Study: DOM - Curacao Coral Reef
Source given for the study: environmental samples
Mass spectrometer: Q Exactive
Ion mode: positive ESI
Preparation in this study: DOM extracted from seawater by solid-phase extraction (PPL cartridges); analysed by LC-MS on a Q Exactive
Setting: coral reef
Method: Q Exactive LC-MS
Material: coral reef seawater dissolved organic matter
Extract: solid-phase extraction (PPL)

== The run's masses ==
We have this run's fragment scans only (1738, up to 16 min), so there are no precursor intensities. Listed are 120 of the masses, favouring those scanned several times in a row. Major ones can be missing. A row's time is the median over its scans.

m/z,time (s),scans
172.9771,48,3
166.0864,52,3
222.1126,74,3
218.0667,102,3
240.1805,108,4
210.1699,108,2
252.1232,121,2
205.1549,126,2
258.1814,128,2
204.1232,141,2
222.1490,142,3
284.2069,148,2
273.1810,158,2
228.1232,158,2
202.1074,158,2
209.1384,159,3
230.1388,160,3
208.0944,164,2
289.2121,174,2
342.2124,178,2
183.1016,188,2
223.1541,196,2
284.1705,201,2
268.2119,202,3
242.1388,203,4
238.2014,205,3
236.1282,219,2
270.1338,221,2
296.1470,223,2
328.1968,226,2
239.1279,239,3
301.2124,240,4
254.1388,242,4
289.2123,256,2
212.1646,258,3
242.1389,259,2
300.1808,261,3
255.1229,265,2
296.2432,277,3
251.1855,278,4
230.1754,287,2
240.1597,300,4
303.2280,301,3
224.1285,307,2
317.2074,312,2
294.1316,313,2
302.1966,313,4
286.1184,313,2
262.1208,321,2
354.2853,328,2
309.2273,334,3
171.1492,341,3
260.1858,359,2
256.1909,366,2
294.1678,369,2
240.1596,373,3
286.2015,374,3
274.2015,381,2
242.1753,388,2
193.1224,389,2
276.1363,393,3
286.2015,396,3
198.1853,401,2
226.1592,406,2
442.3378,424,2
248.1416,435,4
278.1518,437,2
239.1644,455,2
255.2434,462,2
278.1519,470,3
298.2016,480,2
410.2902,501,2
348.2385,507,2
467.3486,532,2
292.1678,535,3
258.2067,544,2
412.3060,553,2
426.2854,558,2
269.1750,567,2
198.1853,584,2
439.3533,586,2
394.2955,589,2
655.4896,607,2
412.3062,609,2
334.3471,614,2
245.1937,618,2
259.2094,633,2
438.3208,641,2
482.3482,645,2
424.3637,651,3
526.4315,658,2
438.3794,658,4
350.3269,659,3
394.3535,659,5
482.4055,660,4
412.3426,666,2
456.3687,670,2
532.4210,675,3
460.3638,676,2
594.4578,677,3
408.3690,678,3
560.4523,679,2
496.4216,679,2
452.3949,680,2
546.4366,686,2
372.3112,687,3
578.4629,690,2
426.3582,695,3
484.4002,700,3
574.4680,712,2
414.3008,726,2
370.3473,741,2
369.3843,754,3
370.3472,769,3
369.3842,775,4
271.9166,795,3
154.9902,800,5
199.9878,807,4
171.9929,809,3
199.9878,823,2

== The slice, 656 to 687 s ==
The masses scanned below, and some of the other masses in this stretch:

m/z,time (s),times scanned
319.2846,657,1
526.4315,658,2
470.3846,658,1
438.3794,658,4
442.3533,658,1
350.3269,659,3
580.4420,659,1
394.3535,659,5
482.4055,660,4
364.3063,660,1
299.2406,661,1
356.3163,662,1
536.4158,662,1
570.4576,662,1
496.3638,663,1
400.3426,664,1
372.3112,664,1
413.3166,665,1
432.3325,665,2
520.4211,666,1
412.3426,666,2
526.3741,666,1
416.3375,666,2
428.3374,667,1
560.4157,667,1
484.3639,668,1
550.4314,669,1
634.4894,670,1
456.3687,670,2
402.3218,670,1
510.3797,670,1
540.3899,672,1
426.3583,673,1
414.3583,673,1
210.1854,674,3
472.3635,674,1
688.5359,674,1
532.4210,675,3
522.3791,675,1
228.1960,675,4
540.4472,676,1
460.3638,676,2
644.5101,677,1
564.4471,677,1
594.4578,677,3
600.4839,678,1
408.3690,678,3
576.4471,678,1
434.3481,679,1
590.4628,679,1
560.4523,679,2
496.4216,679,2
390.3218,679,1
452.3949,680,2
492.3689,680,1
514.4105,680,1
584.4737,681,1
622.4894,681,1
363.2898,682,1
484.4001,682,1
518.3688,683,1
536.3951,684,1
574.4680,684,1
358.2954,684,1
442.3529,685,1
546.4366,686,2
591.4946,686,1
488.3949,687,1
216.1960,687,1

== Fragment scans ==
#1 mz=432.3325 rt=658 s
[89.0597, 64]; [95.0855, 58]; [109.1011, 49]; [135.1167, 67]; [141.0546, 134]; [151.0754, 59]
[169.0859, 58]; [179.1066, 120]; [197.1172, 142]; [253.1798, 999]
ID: Tentative composition C23H46NO6+. This ion alone may not settle the call. Some main peaks are unassigned, so the spectrum may be mixed.

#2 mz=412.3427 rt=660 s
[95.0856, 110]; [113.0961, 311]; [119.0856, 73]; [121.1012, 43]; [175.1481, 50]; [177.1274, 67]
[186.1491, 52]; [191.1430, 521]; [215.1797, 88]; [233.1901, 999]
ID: Tentative composition C24H46NO4+. This scan alone may not settle the call.

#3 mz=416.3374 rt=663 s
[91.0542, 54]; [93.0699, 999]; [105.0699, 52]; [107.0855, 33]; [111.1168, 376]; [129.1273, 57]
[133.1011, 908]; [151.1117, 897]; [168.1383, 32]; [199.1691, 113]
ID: Formula only (level 4): ion C23H46NO5+; adduct uncertain.
Annotated peaks: 199.1691: C12H23O2+ | 151.1117: C10H15O+ | 133.1011: C10H13+ | 129.1273: C8H17O+ | 111.1168: C8H15+ | 105.0699: C8H9+ | 93.0699: C7H9+ | 91.0542: C7H7+

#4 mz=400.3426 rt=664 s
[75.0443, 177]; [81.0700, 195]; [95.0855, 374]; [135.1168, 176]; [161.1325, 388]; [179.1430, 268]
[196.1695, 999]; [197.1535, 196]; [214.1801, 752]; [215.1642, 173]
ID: Ion formula C23H46NO4+; adduct and structure open. Confidence 0.97.
Annotated peaks: 215.1642: C12H23O3+ | 214.1801: C12H24NO2+ | 197.1535: C12H21O2+ | 196.1695: C12H22NO+ | 179.1430: C12H19O+ | 161.1325: C12H17+ | 135.1168: C10H15+ | 95.0855: C7H11+ | 81.0700: C6H9+ | 75.0443: C3H7O2+

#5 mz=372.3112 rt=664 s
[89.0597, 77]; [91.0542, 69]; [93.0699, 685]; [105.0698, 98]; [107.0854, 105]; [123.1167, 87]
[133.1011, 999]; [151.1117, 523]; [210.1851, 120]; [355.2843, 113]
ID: Likely formula C21H38O4 ([M+NH4]+, ion C21H42NO4+). Confidence 0.77.
Annotated peaks: 355.2843: C21H39O4+ (loss of NH3) | 210.1851: C13H24NO+ | 151.1117: C10H15O+ | 133.1011: C10H13+ | 123.1167: C9H15+ | 107.0854: C8H11+ | 105.0698: C8H9+ | 93.0699: C7H9+ | 91.0542: C7H7+

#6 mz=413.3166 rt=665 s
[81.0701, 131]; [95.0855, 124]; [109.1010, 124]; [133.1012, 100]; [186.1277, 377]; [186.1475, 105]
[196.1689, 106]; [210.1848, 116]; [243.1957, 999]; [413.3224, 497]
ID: Small ions: 133.1012 C10H13+, 109.1010 C8H13+, 95.0855 C7H11+, 81.0701 C6H9+.

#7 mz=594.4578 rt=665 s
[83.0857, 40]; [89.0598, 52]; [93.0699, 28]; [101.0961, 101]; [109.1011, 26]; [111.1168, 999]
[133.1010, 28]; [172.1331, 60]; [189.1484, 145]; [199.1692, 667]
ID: Ranked ion formulas (unconfirmed): C31H64NO9+, score 0.77. If C31H64NO9+: fragment formulas: 199.1692 C12H23O2+, 189.1484 C10H21O3+, 172.1331 C9H18NO2+, 111.1168 C8H15+, 101.0961 C6H13O+.

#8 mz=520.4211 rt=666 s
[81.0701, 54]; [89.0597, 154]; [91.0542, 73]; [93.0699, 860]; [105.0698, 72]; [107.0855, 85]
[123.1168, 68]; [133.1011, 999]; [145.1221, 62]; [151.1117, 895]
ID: Tentative composition C28H58NO7+. This ion alone may not settle the call. Confidence 0.59.
Annotated peaks: 151.1117: C10H15O+ | 145.1221: C8H17O2+ | 133.1011: C10H13+ | 123.1168: C9H15+ | 107.0855: C8H11+ | 105.0698: C8H9+ | 93.0699: C7H9+ | 91.0542: C7H7+ | 81.0701: C6H9+

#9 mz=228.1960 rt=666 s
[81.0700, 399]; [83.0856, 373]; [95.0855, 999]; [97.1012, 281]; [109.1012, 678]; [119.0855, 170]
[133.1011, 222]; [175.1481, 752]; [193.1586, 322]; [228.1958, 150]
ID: Ion formula C13H26NO2+; adduct and structure open. Confidence 1.00. Likely class: Fatty Acyls.
Annotated peaks: 228.1958: precursor | 193.1586: C13H21O+ (loss of H2O + NH3) | 175.1481: C13H19+ (loss of 2 H2O + NH3) | 133.1011: C10H13+ | 119.0855: C9H11+ | 109.1012: C8H13+ | 97.1012: C7H13+ | 95.0855: C7H11+ | 83.0856: C6H11+ | 81.0700: C6H9+

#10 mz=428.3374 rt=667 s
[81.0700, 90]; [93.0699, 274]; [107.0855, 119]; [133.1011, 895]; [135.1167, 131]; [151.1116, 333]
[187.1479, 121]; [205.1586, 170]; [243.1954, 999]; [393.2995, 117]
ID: Likely formula C24H42O5 ([M+NH4]+, ion C24H46NO5+). Confidence 0.98.
Annotated peaks: 393.2995: C24H41O4+ (loss of H2O + NH3) | 243.1954: C14H27O3+ | 205.1586: C14H21O+ | 187.1479: C14H19+ | 151.1116: C10H15O+ | 135.1167: C10H15+ | 133.1011: C10H13+ | 107.0855: C8H11+ | 93.0699: C7H9+ | 81.0700: C6H9+

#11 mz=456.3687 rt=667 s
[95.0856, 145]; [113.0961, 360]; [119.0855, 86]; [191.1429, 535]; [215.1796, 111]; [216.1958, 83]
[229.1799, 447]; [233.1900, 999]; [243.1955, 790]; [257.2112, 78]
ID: Tentative composition C26H50NO5+. Confidence 0.76.
Annotated peaks: 257.2112: C15H29O3+ | 243.1955: C14H27O3+ | 233.1900: C16H25O+ | 229.1799: C13H25O3+ | 216.1958: C12H26NO2+ | 215.1796: C16H23+ | 191.1429: C13H19O+ | 119.0855: C9H11+ | 113.0961: C7H13O+ | 95.0856: C7H11+

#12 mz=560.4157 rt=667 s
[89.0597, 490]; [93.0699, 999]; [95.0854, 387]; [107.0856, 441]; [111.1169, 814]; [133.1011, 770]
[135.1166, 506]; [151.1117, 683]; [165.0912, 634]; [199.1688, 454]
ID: Ranked ion formulas (unconfirmed): C30H58NO8+, score 0.82. If C30H58NO8+: peaks explained: 199.1688 C12H23O2+, 165.0912 C10H13O2+, 151.1117 C10H15O+, 135.1166 C10H15+, 133.1011 C10H13+, 111.1169 C8H15+, 107.0856 C8H11+, 95.0854 C7H11+, 93.0699 C7H9+.

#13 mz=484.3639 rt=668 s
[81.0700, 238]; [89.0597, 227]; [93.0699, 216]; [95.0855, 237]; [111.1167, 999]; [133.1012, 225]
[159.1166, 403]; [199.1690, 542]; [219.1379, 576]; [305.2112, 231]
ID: Tentative composition C27H50NO6+. Confidence 0.61.
Annotated peaks: 219.1379: C14H19O2+ | 199.1690: C12H23O2+ | 159.1166: C12H15+ | 133.1012: C10H13+ | 111.1167: C8H15+ | 95.0855: C7H11+ | 93.0699: C7H9+ | 81.0700: C6H9+

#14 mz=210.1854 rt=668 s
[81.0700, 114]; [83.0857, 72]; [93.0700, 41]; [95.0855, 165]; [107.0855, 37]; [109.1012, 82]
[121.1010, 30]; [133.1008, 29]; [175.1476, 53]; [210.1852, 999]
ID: Ion formula C13H24NO+; adduct and structure open. Confidence 1.00.
Annotated peaks: 210.1852: precursor | 175.1476: C13H19+ (loss of H2O + NH3) | 133.1008: C10H13+ | 109.1012: C8H13+ | 107.0855: C8H11+ | 95.0855: C7H11+ | 93.0700: C7H9+ | 83.0857: C6H11+ | 81.0700: C6H9+

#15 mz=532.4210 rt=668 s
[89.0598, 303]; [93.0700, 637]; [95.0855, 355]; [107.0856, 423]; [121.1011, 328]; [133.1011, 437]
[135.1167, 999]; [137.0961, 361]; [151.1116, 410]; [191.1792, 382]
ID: Tentative composition C29H58NO7+. Confidence 0.52.
Annotated peaks: 191.1792: C14H23+ | 151.1116: C10H15O+ | 137.0961: C9H13O+ | 135.1167: C10H15+ | 133.1011: C10H13+ | 107.0856: C8H11+ | 95.0855: C7H11+ | 93.0700: C7H9+

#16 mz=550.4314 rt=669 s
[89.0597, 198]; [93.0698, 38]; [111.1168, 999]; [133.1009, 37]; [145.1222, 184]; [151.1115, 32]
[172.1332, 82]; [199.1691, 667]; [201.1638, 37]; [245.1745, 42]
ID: Tentative composition C29H60NO8+. This ion alone may not settle the call. Confidence 0.71.
Annotated peaks: 245.1745: C13H25O4+ | 199.1691: C12H23O2+ | 172.1332: C9H18NO2+ | 145.1222: C8H17O2+ | 111.1168: C8H15+

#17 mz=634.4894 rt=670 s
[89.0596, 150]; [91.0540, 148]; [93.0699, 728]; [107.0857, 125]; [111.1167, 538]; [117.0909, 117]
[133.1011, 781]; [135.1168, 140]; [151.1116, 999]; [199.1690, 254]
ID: Ranked ion formulas (unconfirmed): C34H68NO9+, score 0.83. If right, neutral C34H64O9, [M+NH4]+. If C34H68NO9+: assigned product ions: 199.1690 C12H23O2+, 151.1116 C10H15O+, 135.1168 C10H15+, 133.1011 C10H13+, 117.0909 C6H13O2+, 111.1167 C8H15+, 107.0857 C8H11+, 93.0699 C7H9+, 91.0540 C7H7+.

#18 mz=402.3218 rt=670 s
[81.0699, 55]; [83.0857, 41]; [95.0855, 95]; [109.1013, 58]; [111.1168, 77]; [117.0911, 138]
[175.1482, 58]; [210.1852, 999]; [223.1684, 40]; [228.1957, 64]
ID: Tentative composition C22H44NO5+. Confidence 0.55.
Annotated peaks: 228.1957: C13H26NO2+ | 210.1852: C13H24NO+ | 175.1482: C13H19+ | 117.0911: C6H13O2+ | 111.1168: C8H15+ | 109.1013: C8H13+ | 95.0855: C7H11+ | 83.0857: C6H11+ | 81.0699: C6H9+

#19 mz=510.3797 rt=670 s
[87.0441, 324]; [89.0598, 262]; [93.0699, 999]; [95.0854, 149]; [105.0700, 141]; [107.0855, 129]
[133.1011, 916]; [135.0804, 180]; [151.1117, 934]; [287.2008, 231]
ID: Tentative composition C29H52NO6+. This ion alone may not settle the call. Confidence 0.64.
Annotated peaks: 151.1117: C10H15O+ | 135.0804: C9H11O+ | 133.1011: C10H13+ | 107.0855: C8H11+ | 105.0700: C8H9+ | 95.0854: C7H11+ | 93.0699: C7H9+ | 87.0441: C4H7O2+

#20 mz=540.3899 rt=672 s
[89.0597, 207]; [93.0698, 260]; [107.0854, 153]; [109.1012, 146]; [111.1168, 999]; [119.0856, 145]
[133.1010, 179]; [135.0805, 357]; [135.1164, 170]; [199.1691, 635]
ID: Tentative composition C30H54NO7+. Confidence 0.72.
Annotated peaks: 199.1691: C12H23O2+ | 135.1164: C10H15+ | 135.0805: C9H11O+ | 133.1010: C10H13+ | 119.0856: C9H11+ | 111.1168: C8H15+ | 109.1012: C8H13+ | 107.0854: C8H11+ | 93.0698: C7H9+

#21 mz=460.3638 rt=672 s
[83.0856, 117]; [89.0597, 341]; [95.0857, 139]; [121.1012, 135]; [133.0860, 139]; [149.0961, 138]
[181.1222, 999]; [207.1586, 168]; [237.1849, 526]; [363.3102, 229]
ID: Tentative composition C25H50NO6+. Confidence 0.72.
Annotated peaks: 363.3102: C20H43O5+ (loss of C5H7NO) | 237.1849: C15H25O2+ | 207.1586: C10H23O4+ | 181.1222: C11H17O2+ | 149.0961: C10H13O+ | 95.0857: C7H11+ | 83.0856: C6H11+

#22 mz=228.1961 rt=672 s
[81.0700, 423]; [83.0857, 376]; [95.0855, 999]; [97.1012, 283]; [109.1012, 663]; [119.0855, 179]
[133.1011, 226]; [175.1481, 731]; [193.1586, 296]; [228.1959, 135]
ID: Ion formula C13H26NO2+; adduct and structure open. Confidence 1.00. Likely class: Fatty Acyls.
Annotated peaks: 228.1959: precursor | 193.1586: C13H21O+ (loss of H2O + NH3) | 175.1481: C13H19+ (loss of 2 H2O + NH3) | 133.1011: C10H13+ | 119.0855: C9H11+ | 109.1012: C8H13+ | 97.1012: C7H13+ | 95.0855: C7H11+ | 83.0857: C6H11+ | 81.0700: C6H9+

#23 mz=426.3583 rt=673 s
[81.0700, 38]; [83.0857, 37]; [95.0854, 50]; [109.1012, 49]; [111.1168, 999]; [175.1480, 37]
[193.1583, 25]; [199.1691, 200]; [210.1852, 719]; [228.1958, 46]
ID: Tentative composition C25H48NO4+. Confidence 0.63.
Annotated peaks: 228.1958: C13H26NO2+ | 210.1852: C13H24NO+ | 199.1691: C12H23O2+ | 111.1168: C8H15+ | 109.1012: C8H13+ | 95.0854: C7H11+

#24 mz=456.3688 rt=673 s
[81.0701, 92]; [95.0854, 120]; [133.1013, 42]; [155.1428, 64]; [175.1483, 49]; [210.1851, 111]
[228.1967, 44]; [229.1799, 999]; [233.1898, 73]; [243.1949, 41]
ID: Ion formula C26H50NO5+; adduct and structure open. Confidence 0.96. Likely class: Glycerolipids.
Annotated peaks: 243.1949: C14H27O3+ | 233.1898: C16H25O+ | 229.1799: C13H25O3+ | 228.1967: C13H26NO2+ | 210.1851: C13H24NO+ | 175.1483: C13H19+ | 155.1428: C10H19O+ | 133.1013: C10H13+ | 95.0854: C7H11+ | 81.0701: C6H9+

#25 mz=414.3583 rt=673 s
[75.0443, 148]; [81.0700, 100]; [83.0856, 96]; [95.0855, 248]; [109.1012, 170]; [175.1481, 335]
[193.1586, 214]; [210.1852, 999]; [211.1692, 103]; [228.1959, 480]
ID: Tentative composition C24H48NO4+. Confidence 0.85.
Annotated peaks: 228.1959: C13H26NO2+ | 211.1692: C13H23O2+ | 210.1852: C13H24NO+ | 193.1586: C13H21O+ | 175.1481: C13H19+ | 109.1012: C8H13+ | 95.0855: C7H11+ | 83.0856: C6H11+ | 81.0700: C6H9+ | 75.0443: C3H7O2+

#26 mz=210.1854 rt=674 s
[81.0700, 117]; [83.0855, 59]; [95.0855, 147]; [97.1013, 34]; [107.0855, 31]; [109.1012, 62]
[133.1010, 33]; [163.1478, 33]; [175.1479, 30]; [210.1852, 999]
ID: Ion formula C13H24NO+; adduct and structure open. Confidence 1.00.
Annotated peaks: 210.1852: precursor | 175.1479: C13H19+ (loss of H2O + NH3) | 163.1478: C12H19+ (loss of CH5NO) | 133.1010: C10H13+ | 109.1012: C8H13+ | 107.0855: C8H11+ | 97.1013: C7H13+ | 95.0855: C7H11+ | 83.0855: C6H11+ | 81.0700: C6H9+

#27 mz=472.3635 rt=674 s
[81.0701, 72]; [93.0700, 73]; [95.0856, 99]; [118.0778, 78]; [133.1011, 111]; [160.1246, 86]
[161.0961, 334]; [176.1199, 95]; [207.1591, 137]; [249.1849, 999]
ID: Tentative composition C26H50NO6+. This ion alone may not settle the call. Confidence 0.66.
Annotated peaks: 249.1849: C16H25O2+ | 207.1591: C10H23O4+ | 161.0961: C11H13O+ | 133.1011: C10H13+ | 95.0856: C7H11+ | 93.0700: C7H9+ | 81.0701: C6H9+

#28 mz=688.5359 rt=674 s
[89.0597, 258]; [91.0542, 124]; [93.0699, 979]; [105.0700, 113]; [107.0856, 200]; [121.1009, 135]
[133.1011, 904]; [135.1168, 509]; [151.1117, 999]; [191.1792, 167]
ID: Ranked ion formulas (unconfirmed): C38H74NO9+, score 0.82. If right, neutral C38H73NO9, [M+H]+. If C38H74NO9+: peaks explained: 191.1792 C14H23+, 151.1117 C10H15O+, 135.1168 C10H15+, 133.1011 C10H13+, 107.0856 C8H11+, 105.0700 C8H9+, 93.0699 C7H9+, 91.0542 C7H7+.

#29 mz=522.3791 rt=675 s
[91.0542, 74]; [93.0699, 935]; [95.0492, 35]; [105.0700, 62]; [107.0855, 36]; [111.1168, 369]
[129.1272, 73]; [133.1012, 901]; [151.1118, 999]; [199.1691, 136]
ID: Ion formula C30H52NO6+; adduct and structure open. Confidence 0.98.
Annotated peaks: 199.1691: C12H23O2+ | 151.1118: C10H15O+ | 133.1012: C10H13+ | 129.1272: C8H17O+ | 111.1168: C8H15+ | 105.0700: C8H9+ | 93.0699: C7H9+ | 91.0542: C7H7+

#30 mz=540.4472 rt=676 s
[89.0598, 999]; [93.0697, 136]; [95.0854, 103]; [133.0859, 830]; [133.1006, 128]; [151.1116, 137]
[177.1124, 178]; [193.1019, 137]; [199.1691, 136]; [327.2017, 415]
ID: Tentative composition C28H62NO8+. Confidence 0.62.
Chance of each structure for C28H58O8 [M+NH4]+: CCCCCCCCCCCCCCOCCOCCOCCOCCOCCOCCOCCO, p=29% | other, p=71%
Annotated peaks: 327.2017: C14H31O8+ | 199.1691: C12H23O2+ | 151.1116: C10H15O+ | 133.1006: C10H13+ | 95.0854: C7H11+ | 93.0697: C7H9+

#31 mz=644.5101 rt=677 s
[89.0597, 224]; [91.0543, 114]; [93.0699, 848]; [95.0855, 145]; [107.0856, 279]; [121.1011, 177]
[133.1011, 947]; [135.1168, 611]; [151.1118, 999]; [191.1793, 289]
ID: Ranked ion formulas (unconfirmed): C36H70NO8+, score 0.86. If C36H70NO8+: peaks explained: 191.1793 C14H23+, 151.1118 C10H15O+, 135.1168 C10H15+, 133.1011 C10H13+, 107.0856 C8H11+, 95.0855 C7H11+, 93.0699 C7H9+, 91.0543 C7H7+.

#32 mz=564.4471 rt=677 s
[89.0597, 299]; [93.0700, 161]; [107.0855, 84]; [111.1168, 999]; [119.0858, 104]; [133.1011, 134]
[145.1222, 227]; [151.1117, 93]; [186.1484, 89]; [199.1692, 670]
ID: Ranked ion formulas (unconfirmed): C30H62NO8+, score 0.86. If right, neutral C30H58O8, [M+NH4]+. If C30H62NO8+: fragments: 199.1692 C12H23O2+, 186.1484 C10H20NO2+, 151.1117 C10H15O+, 145.1222 C8H17O2+, 133.1011 C10H13+, 119.0858 C9H11+, 111.1168 C8H15+, 107.0855 C8H11+, 93.0700 C7H9+.

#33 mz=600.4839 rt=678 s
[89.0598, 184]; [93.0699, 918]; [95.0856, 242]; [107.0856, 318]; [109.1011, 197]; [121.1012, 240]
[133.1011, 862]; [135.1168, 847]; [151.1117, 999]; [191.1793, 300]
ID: Tentative composition C34H66NO7+. Confidence 0.55.
Annotated peaks: 191.1793: C14H23+ | 151.1117: C10H15O+ | 135.1168: C10H15+ | 133.1011: C10H13+ | 109.1011: C8H13+ | 107.0856: C8H11+ | 95.0856: C7H11+ | 93.0699: C7H9+

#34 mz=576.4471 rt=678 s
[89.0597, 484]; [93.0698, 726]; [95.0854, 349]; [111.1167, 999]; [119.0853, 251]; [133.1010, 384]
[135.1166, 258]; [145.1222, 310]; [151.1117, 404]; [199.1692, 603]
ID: Tentative composition C29H63NNaO8+. This ion alone may not settle the call. Confidence 0.58.
Annotated peaks: 199.1692: C12H23O2+ | 151.1117: C10H15O+ | 145.1222: C8H17O2+ | 135.1166: C10H15+ | 133.1010: C10H13+ | 119.0853: C9H11+ | 111.1167: C8H15+ | 95.0854: C7H11+ | 93.0698: C7H9+

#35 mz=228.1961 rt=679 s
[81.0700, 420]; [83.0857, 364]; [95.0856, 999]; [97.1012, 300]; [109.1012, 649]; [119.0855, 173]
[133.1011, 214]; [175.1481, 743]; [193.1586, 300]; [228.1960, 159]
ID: Ion formula C13H26NO2+; adduct and structure open. Confidence 1.00. Likely class: Fatty Acyls.
Annotated peaks: 228.1960: precursor | 193.1586: C13H21O+ (loss of H2O + NH3) | 175.1481: C13H19+ (loss of 2 H2O + NH3) | 133.1011: C10H13+ | 119.0855: C9H11+ | 109.1012: C8H13+ | 97.1012: C7H13+ | 95.0856: C7H11+ | 83.0857: C6H11+ | 81.0700: C6H9+

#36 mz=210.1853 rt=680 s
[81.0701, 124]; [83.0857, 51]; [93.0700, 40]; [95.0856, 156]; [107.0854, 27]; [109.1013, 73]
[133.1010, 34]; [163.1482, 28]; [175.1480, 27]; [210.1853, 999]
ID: Ion formula C13H24NO+; adduct and structure open. Confidence 1.00.
Annotated peaks: 210.1853: precursor | 175.1480: C13H19+ (loss of H2O + NH3) | 163.1482: C12H19+ (loss of CH5NO) | 133.1010: C10H13+ | 109.1013: C8H13+ | 107.0854: C8H11+ | 95.0856: C7H11+ | 93.0700: C7H9+ | 83.0857: C6H11+ | 81.0701: C6H9+

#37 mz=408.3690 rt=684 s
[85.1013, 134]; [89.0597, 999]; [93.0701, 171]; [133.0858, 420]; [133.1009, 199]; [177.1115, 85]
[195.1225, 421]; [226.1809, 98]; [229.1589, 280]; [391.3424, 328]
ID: Mass differences fit NH3 to 391.3424. Small ions: 133.1009 C10H13+, 133.0858 C6H13O3+, 93.0701 C7H9+, 89.0597 C4H9O2+, 85.1013 C6H13+. Possible markers: 133.0858 (polyethylene glycol unit), 89.0597 (polyethylene glycol unit).

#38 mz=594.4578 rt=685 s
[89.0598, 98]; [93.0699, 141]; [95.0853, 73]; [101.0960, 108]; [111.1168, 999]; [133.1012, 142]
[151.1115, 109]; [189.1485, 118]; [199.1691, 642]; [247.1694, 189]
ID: Ranked ion formulas (unconfirmed): C31H64NO9+, score 0.77. If C31H64NO9+: assigned product ions: 247.1694 C16H23O2+, 199.1691 C12H23O2+, 189.1485 C10H21O3+, 151.1115 C10H15O+, 133.1012 C10H13+, 111.1168 C8H15+, 101.0960 C6H13O+, 95.0853 C7H11+, 93.0699 C7H9+.

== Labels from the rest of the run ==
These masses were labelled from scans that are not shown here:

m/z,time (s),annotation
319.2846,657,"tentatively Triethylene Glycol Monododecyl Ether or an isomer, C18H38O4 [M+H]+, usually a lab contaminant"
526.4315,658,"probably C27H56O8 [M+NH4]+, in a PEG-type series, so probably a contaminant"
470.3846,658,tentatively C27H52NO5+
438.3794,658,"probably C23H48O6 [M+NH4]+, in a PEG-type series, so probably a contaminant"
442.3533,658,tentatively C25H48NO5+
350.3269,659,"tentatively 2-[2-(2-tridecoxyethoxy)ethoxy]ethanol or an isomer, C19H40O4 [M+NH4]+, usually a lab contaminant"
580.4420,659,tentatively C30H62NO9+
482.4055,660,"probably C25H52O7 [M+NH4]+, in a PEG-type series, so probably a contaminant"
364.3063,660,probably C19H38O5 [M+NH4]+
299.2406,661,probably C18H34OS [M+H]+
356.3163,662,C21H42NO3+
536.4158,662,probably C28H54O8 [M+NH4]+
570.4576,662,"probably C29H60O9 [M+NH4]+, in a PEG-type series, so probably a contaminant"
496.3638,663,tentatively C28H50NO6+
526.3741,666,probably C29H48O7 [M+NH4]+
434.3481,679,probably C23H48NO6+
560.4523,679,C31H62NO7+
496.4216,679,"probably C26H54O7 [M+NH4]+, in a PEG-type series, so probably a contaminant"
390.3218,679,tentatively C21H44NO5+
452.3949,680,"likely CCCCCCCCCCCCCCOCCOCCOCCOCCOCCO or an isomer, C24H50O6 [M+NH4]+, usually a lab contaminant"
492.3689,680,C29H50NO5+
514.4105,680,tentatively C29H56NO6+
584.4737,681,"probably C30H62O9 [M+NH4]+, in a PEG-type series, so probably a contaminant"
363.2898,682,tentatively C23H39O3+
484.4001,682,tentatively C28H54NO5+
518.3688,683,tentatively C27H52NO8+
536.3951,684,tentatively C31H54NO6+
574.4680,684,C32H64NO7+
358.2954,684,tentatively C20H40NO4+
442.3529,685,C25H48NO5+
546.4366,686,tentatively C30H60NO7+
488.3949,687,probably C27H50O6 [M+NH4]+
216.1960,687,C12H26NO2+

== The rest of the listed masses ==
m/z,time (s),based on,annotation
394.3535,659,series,"probably an ethoxylated polymer, in a series 44.026 Da apart in neutral mass"
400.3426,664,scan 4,C23H46NO4+
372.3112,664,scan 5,probably C21H38O4 [M+NH4]+
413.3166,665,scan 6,unknown
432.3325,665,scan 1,tentatively C23H46NO6+ (the spectrum may be mixed)
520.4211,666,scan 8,tentatively C28H58NO7+
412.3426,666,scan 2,tentatively C24H46NO4+
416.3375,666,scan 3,C23H46NO5+
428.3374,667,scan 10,probably C24H42O5 [M+NH4]+
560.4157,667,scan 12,unknown
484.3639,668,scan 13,tentatively C27H50NO6+
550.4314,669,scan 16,tentatively C29H60NO8+
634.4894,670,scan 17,unknown
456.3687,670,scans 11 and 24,tentatively C26H50NO5+
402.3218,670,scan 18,tentatively C22H44NO5+
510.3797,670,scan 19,tentatively C29H52NO6+
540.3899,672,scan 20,tentatively C30H54NO7+
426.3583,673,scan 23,tentatively C25H48NO4+
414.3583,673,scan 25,tentatively C24H48NO4+
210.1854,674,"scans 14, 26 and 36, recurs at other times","C13H24NO+ (perhaps background, or a peak's tail)"
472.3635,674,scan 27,tentatively C26H50NO6+
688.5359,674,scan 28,unknown
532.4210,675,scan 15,tentatively C29H58NO7+
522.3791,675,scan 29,C30H52NO6+
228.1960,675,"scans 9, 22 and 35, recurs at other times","C13H26NO2+ (perhaps background, or a peak's tail)"
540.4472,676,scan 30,"tentatively C28H62NO8+, in a PEG-type series, so probably a contaminant"
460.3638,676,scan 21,tentatively C25H50NO6+
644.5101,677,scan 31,unknown
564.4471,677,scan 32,unknown
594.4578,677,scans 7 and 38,unknown
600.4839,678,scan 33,tentatively C34H66NO7+
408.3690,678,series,"probably an ethoxylated polymer, in a series 44.026 Da apart in neutral mass"
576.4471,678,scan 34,tentatively C29H63NNaO8+
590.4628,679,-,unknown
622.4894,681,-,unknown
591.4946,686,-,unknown